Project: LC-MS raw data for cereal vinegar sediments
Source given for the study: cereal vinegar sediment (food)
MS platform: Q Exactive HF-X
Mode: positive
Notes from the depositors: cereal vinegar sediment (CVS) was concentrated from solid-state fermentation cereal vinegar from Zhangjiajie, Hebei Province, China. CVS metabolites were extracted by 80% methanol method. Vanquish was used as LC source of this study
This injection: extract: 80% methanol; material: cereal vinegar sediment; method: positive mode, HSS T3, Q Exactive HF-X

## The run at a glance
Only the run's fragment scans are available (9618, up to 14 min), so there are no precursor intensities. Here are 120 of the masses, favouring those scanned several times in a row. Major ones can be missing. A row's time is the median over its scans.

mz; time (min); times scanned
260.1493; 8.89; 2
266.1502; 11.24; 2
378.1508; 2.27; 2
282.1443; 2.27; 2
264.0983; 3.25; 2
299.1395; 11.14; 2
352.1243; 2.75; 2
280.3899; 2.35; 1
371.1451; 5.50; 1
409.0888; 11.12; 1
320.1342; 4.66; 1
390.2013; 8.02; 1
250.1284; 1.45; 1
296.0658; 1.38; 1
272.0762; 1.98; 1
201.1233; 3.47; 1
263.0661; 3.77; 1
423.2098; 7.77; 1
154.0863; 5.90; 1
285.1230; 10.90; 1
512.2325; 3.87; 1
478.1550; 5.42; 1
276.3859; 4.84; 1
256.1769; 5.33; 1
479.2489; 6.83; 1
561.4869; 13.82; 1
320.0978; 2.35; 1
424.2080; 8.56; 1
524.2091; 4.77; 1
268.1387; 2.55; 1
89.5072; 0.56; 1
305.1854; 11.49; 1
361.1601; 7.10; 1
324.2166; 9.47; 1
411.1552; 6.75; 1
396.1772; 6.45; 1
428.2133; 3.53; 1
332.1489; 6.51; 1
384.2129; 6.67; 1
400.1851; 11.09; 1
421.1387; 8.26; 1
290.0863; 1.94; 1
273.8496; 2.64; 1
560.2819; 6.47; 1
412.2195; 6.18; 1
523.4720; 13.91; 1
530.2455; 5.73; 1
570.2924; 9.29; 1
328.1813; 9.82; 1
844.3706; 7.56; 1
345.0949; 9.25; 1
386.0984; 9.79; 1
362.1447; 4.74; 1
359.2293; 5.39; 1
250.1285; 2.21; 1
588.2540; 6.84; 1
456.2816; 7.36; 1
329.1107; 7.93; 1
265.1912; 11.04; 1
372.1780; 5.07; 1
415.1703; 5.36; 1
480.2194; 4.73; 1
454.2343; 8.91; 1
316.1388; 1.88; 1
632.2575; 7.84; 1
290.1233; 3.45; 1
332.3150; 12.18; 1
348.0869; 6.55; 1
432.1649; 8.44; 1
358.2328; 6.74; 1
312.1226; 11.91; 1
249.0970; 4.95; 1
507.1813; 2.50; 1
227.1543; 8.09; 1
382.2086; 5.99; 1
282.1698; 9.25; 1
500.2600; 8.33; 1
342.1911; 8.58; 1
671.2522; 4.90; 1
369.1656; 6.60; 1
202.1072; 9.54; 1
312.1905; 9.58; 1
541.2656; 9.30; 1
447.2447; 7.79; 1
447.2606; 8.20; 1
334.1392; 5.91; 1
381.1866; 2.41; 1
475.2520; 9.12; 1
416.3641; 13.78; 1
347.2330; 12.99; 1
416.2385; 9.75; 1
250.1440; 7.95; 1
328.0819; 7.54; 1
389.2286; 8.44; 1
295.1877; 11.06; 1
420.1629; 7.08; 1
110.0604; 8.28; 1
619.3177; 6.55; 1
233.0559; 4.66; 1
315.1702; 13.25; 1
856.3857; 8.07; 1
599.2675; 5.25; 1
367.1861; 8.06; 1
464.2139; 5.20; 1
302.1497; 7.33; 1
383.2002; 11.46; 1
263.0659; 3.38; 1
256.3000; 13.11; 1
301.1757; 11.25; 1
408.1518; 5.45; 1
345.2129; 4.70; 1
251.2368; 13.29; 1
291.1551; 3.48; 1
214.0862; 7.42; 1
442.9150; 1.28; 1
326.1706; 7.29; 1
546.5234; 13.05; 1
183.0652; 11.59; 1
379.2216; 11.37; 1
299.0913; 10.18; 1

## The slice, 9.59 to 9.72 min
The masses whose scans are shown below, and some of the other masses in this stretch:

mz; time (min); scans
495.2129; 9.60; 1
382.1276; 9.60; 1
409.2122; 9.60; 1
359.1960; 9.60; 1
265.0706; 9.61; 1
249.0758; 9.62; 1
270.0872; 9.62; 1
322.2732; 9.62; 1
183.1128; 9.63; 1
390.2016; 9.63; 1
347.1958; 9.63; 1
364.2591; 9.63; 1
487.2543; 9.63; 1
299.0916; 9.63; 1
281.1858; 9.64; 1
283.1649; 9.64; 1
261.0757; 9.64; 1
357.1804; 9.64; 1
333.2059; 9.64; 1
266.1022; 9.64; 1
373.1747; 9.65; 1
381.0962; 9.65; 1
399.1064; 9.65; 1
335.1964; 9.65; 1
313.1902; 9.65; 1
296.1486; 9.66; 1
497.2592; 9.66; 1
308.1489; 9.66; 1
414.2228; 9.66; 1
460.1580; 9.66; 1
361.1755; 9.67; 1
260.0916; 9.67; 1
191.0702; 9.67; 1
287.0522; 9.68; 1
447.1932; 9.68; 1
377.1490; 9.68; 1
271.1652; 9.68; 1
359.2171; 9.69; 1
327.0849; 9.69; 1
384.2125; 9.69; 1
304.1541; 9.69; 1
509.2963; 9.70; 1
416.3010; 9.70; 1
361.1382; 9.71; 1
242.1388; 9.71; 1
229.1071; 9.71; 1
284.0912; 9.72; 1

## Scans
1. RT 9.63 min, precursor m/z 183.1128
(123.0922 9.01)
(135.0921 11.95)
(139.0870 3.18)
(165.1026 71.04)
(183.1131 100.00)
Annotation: The ion is C9H15N2O2+.
Peak formulas, by exact mass: 123.0922 C7H11N2+ (loss of C2H4O2) | 135.0921 C8H11N2+ (loss of CH4O2) | 139.0870 C7H11N2O+ (loss of C2H4O) | 165.1026 C9H13N2O+ (loss of H2O) | 183.1131 C9H15N2O2+ (precursor)

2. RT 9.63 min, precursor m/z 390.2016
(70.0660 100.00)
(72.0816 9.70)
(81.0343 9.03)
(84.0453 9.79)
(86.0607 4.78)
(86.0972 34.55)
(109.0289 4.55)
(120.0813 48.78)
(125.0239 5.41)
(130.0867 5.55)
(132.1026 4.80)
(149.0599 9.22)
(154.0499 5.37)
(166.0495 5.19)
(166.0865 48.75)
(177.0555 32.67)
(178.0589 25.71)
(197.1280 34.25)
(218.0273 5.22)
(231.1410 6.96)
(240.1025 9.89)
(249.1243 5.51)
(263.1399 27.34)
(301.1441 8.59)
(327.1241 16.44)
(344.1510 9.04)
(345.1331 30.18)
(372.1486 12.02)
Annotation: Best ion formula, uncertain: C20H28N3O5+.
Peak formulas, by exact mass: 70.0660 C4H8N+ | 72.0816 C4H10N+ | 81.0343 C5H5O+ | 84.0453 C4H6NO+ | 86.0607 C4H8NO+ | 86.0972 C5H12N+ | 109.0289 C6H5O2+ | 120.0813 C8H10N+ | 125.0239 C6H5O3+ | 130.0867 C6H12NO2+ | 132.1026 C6H14NO2+ | 149.0599 C9H9O2+ | 154.0499 C7H8NO3+ | 166.0865 C9H12NO2+ | 177.0555 C10H9O3+ | 240.1025 C15H14NO2+ | 249.1243 C13H17N2O3+ | 263.1399 C14H19N2O3+ | 301.1441 C18H21O4+ (loss of C2H7N3O) | 344.1510 C19H22NO5+ (loss of CH6N2)

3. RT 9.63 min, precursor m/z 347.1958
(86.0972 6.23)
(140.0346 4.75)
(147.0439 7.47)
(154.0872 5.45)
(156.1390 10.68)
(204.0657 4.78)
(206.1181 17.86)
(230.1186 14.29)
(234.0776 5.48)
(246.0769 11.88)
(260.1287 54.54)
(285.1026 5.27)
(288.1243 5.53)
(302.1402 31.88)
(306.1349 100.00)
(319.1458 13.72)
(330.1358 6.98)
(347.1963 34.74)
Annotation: Likely metal adduct ion.

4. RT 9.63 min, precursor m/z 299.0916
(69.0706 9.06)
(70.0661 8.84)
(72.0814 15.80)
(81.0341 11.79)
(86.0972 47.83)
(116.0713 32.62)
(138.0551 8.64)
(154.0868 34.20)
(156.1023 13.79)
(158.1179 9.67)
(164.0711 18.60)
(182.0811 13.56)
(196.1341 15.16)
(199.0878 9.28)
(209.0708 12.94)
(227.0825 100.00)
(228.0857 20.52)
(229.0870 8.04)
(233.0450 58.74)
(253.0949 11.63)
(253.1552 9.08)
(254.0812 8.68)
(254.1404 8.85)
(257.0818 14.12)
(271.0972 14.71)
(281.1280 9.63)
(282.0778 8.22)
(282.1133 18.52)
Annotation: Mass differences fit CO to 271.0972, C2H2O to 257.0818. Small ions: 156.1023 C8H14NO2+, 154.0868 C8H12NO2+, 116.0713 C5H10NO2+, 86.0972 C5H12N+, 81.0341 C5H5O+, 72.0814 C4H10N+, 70.0661 C4H8N+, 69.0706 C5H9+. Formula: undetermined. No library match.

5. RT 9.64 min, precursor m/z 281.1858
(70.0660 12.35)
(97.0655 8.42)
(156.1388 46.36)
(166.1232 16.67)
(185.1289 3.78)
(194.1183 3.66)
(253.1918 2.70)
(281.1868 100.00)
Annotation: Ion C15H25N2O3+, likely [M+H]+ of C15H24N2O3; structure open. Class: Carboxylic acids and derivatives.
Peak formulas, by exact mass: 70.0660 C4H8N+ | 97.0655 C6H9O+ | 156.1388 C9H18NO+ | 166.1232 C10H16NO+ | 185.1289 C9H17N2O2+ (loss of C6H8O) | 194.1183 C11H16NO2+ (loss of C4H9NO) | 253.1918 C14H25N2O2+ (loss of CO) | 281.1868 C15H25N2O3+ (precursor)

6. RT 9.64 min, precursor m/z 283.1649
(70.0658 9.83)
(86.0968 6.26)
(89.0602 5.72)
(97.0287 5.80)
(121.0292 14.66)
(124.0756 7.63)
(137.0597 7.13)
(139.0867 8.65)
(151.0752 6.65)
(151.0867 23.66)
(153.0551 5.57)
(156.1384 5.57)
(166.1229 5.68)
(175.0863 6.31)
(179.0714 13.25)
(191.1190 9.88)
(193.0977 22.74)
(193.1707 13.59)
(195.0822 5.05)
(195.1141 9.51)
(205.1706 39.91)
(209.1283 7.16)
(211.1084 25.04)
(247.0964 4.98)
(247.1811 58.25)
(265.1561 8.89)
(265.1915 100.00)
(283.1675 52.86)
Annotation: Small ions: 153.0551 C8H9O3+, 97.0287 C5H5O2+, 89.0602 C4H9O2+, 86.0968 C5H12N+, 70.0658 C4H8N+. Formula: undetermined. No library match.

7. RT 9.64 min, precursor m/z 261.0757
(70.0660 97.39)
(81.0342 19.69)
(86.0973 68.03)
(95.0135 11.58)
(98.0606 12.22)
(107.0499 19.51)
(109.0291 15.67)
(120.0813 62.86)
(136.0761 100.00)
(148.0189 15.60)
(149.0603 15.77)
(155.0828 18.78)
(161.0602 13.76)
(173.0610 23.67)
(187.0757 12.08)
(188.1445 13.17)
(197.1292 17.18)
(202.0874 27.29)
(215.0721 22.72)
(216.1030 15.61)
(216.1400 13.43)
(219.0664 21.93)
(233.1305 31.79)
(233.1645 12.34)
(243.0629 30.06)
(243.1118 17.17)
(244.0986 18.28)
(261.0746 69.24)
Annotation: Mass differences fit C2H2O to 219.0664, CH2O2 to 215.0721, C2H2O3 to 187.0757. Small ions: 155.0828 C7H11N2O2+, 109.0291 C6H5O2+, 107.0499 C7H7O+, 98.0606 C5H8NO+, 95.0135 C5H3O2+, 86.0973 C5H12N+, 81.0342 C5H5O+, 70.0660 C4H8N+. Formula: undetermined. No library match.

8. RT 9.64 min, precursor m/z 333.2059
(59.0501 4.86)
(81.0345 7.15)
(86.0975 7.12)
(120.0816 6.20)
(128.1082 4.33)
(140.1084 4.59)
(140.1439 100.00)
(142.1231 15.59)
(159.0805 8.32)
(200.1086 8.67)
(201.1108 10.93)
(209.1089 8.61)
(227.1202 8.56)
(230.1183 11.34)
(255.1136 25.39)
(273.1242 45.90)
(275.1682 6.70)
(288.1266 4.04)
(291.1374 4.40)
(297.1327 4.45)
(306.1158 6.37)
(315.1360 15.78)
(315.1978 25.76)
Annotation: Mass differences fit H2O to 315.1978. Small ions: 142.1231 C8H16NO+, 140.1439 C9H18N+, 120.0816 C8H10N+. Formula: undetermined. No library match.

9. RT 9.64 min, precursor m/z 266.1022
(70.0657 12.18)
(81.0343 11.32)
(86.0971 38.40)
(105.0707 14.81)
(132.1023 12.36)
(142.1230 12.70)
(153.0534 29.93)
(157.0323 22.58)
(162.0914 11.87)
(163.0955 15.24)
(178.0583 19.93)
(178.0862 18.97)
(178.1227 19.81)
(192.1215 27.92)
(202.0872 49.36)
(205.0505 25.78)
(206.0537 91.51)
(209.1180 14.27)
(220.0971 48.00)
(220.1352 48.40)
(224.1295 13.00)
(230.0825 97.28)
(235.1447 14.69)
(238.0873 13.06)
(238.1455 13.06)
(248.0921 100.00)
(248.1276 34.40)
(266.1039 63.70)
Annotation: Ion C13H16NO5+, likely [M+H]+ of C13H15NO5; structure open.
Peak formulas, by exact mass: 70.0657 C4H8N+ | 81.0343 C5H5O+ | 86.0971 C5H12N+ | 105.0707 C8H9+ | 162.0914 C10H12NO+ | 178.0862 C10H12NO2+ (loss of C3H4O3) | 178.1227 C11H16NO+ (loss of C2O4) | 202.0872 C12H12NO2+ (loss of CH2O2 + H2O) | 205.0505 C11H9O4+ (loss of C2H7NO) | 220.0971 C12H14NO3+ (loss of CH2O2) | 230.0825 C13H12NO3+ (loss of 2 H2O) | 248.0921 C13H14NO4+ (loss of H2O) | 266.1039 C13H16NO5+ (precursor)

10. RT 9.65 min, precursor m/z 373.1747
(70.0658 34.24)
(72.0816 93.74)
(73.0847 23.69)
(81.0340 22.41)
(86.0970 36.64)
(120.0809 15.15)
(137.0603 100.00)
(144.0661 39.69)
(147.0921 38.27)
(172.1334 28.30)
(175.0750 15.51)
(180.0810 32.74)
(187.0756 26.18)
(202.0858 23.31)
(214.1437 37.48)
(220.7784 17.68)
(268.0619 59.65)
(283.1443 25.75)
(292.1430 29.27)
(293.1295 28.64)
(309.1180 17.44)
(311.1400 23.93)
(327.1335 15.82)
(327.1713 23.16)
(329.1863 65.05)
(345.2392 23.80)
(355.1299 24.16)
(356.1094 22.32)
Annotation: Mass differences fit CO2 to 329.1863, CH2O2 to 327.1713, C2H6O to 327.1335. Small ions: 147.0921 C9H11N2+, 144.0661 C6H10NO3+, 120.0809 C8H10N+, 86.0970 C5H12N+, 81.0340 C5H5O+, 72.0816 C4H10N+, 70.0658 C4H8N+. Candidate ion formulas, none certain: C20H25N2O5+ 0.34. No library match.

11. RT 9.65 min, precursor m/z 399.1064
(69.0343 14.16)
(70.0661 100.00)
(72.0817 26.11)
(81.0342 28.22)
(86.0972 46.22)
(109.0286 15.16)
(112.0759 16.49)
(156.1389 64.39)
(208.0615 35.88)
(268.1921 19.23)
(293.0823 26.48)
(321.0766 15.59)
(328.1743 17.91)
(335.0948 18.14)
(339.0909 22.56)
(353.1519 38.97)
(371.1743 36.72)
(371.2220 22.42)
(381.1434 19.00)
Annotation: Small ions: 156.1389 C9H18NO+, 112.0759 C6H10NO+, 109.0286 C6H5O2+, 86.0972 C5H12N+, 81.0342 C5H5O+, 72.0817 C4H10N+, 69.0343 C4H5O+. Formula: undetermined. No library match.

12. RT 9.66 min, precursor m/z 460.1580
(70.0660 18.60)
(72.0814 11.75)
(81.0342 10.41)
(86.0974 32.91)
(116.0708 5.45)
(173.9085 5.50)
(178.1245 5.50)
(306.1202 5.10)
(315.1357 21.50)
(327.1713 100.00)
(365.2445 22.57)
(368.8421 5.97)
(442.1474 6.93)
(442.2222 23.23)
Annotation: Small ions: 116.0708 C5H10NO2+, 86.0974 C5H12N+, 81.0342 C5H5O+, 72.0814 C4H10N+, 70.0660 C4H8N+. Formula: undetermined. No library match.

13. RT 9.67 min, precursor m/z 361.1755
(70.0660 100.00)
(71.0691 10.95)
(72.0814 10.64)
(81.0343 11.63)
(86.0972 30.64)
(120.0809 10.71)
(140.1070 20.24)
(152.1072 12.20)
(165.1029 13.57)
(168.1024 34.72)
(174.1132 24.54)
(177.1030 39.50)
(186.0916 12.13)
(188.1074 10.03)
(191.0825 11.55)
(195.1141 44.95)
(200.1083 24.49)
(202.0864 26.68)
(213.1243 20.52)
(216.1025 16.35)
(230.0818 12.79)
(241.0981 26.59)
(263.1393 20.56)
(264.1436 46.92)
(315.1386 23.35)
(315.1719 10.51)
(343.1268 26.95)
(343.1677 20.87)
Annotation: Ion C19H25N2O5+, likely [M+H]+ of C19H24N2O5; structure open. Class: Carboxylic acids and derivatives.
Peak formulas, by exact mass: 70.0660 C4H8N+ | 72.0814 C4H10N+ | 81.0343 C5H5O+ | 86.0972 C5H12N+ | 120.0809 C8H10N+ | 140.1070 C8H14NO+ | 152.1072 C9H14NO+ | 165.1029 C9H13N2O+ | 168.1024 C9H14NO2+ | 174.1132 C8H16NO3+ | 177.1030 C10H13N2O+ | 186.0916 C12H12NO+ | 188.1074 C12H14NO+ | 191.0825 C10H11N2O2+ | 195.1141 C10H15N2O2+ | 200.1083 C13H14NO+ | 202.0864 C12H12NO2+ | 213.1243 C10H17N2O3+ | 216.1025 C13H14NO2+ | 230.0818 C13H12NO3+ | 241.0981 C14H13N2O2+ | 263.1393 C14H19N2O3+ (loss of C5H6O2) | 315.1719 C18H23N2O3+ (loss of CH2O2) | 343.1677 C19H23N2O4+ (loss of H2O)

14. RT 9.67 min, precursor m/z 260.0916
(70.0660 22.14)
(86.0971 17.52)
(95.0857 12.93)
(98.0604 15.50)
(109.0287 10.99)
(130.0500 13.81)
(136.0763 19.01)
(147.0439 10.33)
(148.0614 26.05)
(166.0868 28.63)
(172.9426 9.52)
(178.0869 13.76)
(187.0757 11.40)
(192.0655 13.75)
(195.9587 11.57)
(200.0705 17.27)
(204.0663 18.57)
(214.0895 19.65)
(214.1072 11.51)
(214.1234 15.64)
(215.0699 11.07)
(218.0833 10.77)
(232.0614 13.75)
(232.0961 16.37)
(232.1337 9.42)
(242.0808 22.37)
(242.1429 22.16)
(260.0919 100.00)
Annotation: The ion is C14H14NO4+.

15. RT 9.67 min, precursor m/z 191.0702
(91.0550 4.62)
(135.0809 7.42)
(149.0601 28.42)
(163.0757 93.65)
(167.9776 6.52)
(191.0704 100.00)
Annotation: The ion is C11H11O3+.
Peak formulas, by exact mass: 91.0550 C7H7+ | 135.0809 C9H11O+ (loss of C2O2) | 149.0601 C9H9O2+ (loss of C2H2O) | 163.0757 C10H11O2+ (loss of CO) | 191.0704 C11H11O3+ (precursor)

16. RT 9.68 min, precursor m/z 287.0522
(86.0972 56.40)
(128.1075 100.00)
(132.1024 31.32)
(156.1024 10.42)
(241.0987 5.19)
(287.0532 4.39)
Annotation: Small ions: 86.0972 C5H12N+. Candidate ion formulas, none certain: C11H15N2O3S2+ 0.35. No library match.

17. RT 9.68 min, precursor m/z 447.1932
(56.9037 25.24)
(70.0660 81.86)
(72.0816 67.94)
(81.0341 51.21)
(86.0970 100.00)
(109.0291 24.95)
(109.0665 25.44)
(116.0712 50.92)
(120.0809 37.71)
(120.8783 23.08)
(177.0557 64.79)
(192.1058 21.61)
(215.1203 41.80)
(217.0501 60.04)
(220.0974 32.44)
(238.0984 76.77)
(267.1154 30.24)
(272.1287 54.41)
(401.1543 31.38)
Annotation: Mass differences fit C2H6O to 401.1543. Small ions: 120.0809 C8H10N+, 116.0712 C5H10NO2+, 109.0291 C6H5O2+, 86.0970 C5H12N+, 81.0341 C5H5O+, 72.0816 C4H10N+, 70.0660 C4H8N+. Formula: undetermined. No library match.

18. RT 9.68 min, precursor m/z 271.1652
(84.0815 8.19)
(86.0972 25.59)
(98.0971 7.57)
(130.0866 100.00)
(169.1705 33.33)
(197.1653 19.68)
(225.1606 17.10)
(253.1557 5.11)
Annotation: Ion C13H23N2O4+, likely [M+H]+ of C13H22N2O4; structure open. Class: Carboxylic acids and derivatives.
Peak formulas, by exact mass: 84.0815 C5H10N+ | 86.0972 C5H12N+ | 98.0971 C6H12N+ | 130.0866 C6H12NO2+ | 169.1705 C10H21N2+ | 197.1653 C11H21N2O+ (loss of C2H2O3) | 225.1606 C12H21N2O2+ (loss of CH2O2) | 253.1557 C13H21N2O3+ (loss of H2O)

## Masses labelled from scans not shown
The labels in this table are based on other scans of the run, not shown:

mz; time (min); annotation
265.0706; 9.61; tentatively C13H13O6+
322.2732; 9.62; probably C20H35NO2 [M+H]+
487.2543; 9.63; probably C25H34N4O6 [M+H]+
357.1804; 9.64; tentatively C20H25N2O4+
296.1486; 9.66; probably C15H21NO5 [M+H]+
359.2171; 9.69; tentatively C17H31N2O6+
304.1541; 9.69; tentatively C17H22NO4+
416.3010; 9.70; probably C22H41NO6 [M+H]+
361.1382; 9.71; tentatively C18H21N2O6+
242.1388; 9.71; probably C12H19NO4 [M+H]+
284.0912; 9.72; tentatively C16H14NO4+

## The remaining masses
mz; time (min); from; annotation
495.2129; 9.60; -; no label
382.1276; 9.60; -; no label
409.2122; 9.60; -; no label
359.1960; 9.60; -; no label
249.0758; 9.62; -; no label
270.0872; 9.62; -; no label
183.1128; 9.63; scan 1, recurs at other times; C9H15N2O2+ (perhaps background, or a peak's tail)
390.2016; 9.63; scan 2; tentatively C20H28N3O5+
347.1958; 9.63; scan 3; probably a metal adduct ion
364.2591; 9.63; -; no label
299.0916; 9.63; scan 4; no label
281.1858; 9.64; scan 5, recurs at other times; probably C15H24N2O3 [M+H]+ (perhaps background, or a peak's tail)
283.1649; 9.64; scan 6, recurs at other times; no label (perhaps background, or a peak's tail)
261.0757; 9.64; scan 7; no label
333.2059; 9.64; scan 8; no label
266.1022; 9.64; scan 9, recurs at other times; probably C13H15NO5 [M+H]+ (perhaps background, or a peak's tail)
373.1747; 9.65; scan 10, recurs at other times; no label (perhaps background, or a peak's tail)
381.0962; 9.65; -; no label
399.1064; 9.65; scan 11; no label
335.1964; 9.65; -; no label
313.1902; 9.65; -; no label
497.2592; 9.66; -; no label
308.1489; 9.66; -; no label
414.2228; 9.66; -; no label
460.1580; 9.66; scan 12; no label
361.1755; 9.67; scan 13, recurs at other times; probably C19H24N2O5 [M+H]+ (perhaps background, or a peak's tail)
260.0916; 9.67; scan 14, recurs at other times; probably C14H14NO4+ (perhaps background, or a peak's tail)
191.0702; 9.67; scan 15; C11H11O3+
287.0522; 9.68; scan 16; no label
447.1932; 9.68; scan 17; no label
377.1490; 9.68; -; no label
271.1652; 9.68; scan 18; probably C13H22N2O4 [M+H]+
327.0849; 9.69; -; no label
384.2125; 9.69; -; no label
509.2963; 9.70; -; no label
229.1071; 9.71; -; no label